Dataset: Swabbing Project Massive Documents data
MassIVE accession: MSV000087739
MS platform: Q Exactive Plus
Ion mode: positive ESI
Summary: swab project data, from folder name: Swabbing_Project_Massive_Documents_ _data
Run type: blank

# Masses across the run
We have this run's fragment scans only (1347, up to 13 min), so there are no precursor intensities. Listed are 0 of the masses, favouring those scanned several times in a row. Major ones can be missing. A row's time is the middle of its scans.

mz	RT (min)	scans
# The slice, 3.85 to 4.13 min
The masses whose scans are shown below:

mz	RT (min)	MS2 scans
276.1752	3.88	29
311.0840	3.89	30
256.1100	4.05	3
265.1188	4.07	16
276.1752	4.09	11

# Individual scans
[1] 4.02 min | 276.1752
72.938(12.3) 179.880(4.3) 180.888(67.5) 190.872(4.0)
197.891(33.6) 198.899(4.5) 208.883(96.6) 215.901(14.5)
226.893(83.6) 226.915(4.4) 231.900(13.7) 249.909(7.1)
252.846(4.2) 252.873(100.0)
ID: Best ion formula, uncertain: C20H22N+. Some main peaks are unassigned, so the spectrum may be mixed.

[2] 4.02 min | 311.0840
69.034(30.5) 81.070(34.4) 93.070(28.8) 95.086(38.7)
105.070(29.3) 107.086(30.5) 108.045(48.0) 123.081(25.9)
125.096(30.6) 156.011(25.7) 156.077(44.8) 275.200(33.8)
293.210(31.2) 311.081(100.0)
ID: Likely Sulfadimethoxine, COc1cc(NS(=O)(=O)c2ccc(N)cc2)nc(OC)n1 or a close isomer (C12H14N4O4S, [M+H]+). A better scan would help confirm this.
Ranked candidates for C12H14N4O4S [M+H]+:
Sulfadimethoxine, COc1cc(NS(=O)(=O)c2ccc(N)cc2)nc(OC)n1 (31%)
Sulfadoxine, COc1ncnc(NS(=O)(=O)c2ccc(N)cc2)c1OC (6%)
sulphamoprine, COc1cc(OC)nc(NS(=O)(=O)c2ccc(N)cc2)n1 (5%)
other (58%)
Peak assignments:
311.081 C12H15N4O4S+ precursor
156.077 C6H10N3O2+
156.011 C6H6NO2S+
125.096 C8H13O+
123.081 C8H11O+
108.045 C6H6NO+
107.086 C8H11+
105.070 C8H9+
95.086 C7H11+
93.070 C7H9+
81.070 C6H9+
69.034 C4H5O+

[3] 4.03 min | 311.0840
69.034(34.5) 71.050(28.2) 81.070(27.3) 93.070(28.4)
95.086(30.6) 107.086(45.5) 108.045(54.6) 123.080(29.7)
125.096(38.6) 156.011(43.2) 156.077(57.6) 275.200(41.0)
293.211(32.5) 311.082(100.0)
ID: Likely Sulfadimethoxine, COc1cc(NS(=O)(=O)c2ccc(N)cc2)nc(OC)n1 or a close isomer (C12H14N4O4S, [M+H]+). A better scan would help confirm this.
Ranked candidates for C12H14N4O4S [M+H]+:
Sulfadimethoxine, COc1cc(NS(=O)(=O)c2ccc(N)cc2)nc(OC)n1 (35%)
Sulfadoxine, COc1ncnc(NS(=O)(=O)c2ccc(N)cc2)c1OC (7%)
sulphamoprine, COc1cc(OC)nc(NS(=O)(=O)c2ccc(N)cc2)n1 (5%)
other (53%)
Peak assignments:
311.082 C12H15N4O4S+ precursor
156.077 C6H10N3O2+
156.011 C6H6NO2S+
125.096 C8H13O+
123.080 C8H11O+
108.045 C6H6NO+
107.086 C8H11+
95.086 C7H11+
93.070 C7H9+
81.070 C6H9+
71.050 C4H7O+
69.034 C4H5O+

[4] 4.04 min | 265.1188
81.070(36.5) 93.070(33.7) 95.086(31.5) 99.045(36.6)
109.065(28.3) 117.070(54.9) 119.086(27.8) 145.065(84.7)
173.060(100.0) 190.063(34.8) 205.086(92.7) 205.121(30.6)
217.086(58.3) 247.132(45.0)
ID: Best ion formula, uncertain: C13H17N2O4+.
Peak assignments:
205.086 C12H13O3+ (CH4N2O lost)
190.063 C11H10O3+•
173.060 C11H9O2+ (C2H8N2O2 lost)
145.065 C10H9O+
119.086 C9H11+
117.070 C9H9+
109.065 C7H9O+
99.045 C5H7O2+
95.086 C7H11+
93.070 C7H9+
81.070 C6H9+

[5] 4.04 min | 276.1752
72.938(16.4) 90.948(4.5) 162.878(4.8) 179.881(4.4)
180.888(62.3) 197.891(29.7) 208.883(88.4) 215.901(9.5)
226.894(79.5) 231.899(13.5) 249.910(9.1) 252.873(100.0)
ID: Best ion formula, uncertain: C20H22N+. Some main peaks are unassigned, so the spectrum may be mixed.

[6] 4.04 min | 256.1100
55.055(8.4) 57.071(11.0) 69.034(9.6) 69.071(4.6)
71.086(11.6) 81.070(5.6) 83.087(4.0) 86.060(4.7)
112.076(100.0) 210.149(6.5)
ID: Ranked ion formulas (unconfirmed): C14H14N3O2+, score 0.32; C13H19ClNO2+, score 0.24. Small ions: 81.070 C6H9+, 71.086 C5H11+, 69.034 C4H5O+, 57.071 C4H9+, 55.055 C4H7+.

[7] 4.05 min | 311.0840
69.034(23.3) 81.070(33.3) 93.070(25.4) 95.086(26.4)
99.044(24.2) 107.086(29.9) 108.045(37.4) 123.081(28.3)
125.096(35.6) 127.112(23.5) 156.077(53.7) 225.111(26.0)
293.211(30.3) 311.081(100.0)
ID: Likely Sulfadimethoxine, COc1cc(NS(=O)(=O)c2ccc(N)cc2)nc(OC)n1 or a close isomer (C12H14N4O4S, [M+H]+). A better scan would help confirm this.
Ranked candidates for C12H14N4O4S [M+H]+:
Sulfadimethoxine, COc1cc(NS(=O)(=O)c2ccc(N)cc2)nc(OC)n1 (31%)
Sulfadoxine, COc1ncnc(NS(=O)(=O)c2ccc(N)cc2)c1OC (6%)
sulphamoprine, COc1cc(OC)nc(NS(=O)(=O)c2ccc(N)cc2)n1 (5%)
other (58%)
Peak assignments:
311.081 C12H15N4O4S+ precursor
225.111 C10H15N3O3+•
156.077 C6H10N3O2+
125.096 C8H13O+
123.081 C8H11O+
108.045 C6H6NO+
107.086 C8H11+
99.044 C5H7O2+
95.086 C7H11+
93.070 C7H9+
81.070 C6H9+
69.034 C4H5O+

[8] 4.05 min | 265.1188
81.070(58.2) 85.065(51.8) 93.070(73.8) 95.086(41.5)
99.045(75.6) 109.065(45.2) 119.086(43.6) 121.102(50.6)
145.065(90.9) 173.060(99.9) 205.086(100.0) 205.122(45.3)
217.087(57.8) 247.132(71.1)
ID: Best ion formula, uncertain: C13H17N2O4+.
Peak assignments:
205.086 C12H13O3+ (CH4N2O lost)
173.060 C11H9O2+ (C2H8N2O2 lost)
145.065 C10H9O+
121.102 C9H13+
119.086 C9H11+
109.065 C7H9O+
99.045 C5H7O2+
95.086 C7H11+
93.070 C7H9+
85.065 C5H9O+
81.070 C6H9+

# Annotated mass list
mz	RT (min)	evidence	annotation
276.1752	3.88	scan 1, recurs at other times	tentatively C20H22N+ (the spectrum may be mixed) (perhaps background, or a peak's tail)
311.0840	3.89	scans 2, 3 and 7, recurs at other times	likely Sulfadimethoxine or an isomer, C12H14N4O4S [M+H]+, often an added standard (perhaps background, or a peak's tail)
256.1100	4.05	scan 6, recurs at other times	unassigned (perhaps background, or a peak's tail)
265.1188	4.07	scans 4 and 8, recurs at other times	tentatively C13H17N2O4+ (perhaps background, or a peak's tail)
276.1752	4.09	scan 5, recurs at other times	tentatively C20H22N+ (the spectrum may be mixed) (perhaps background, or a peak's tail)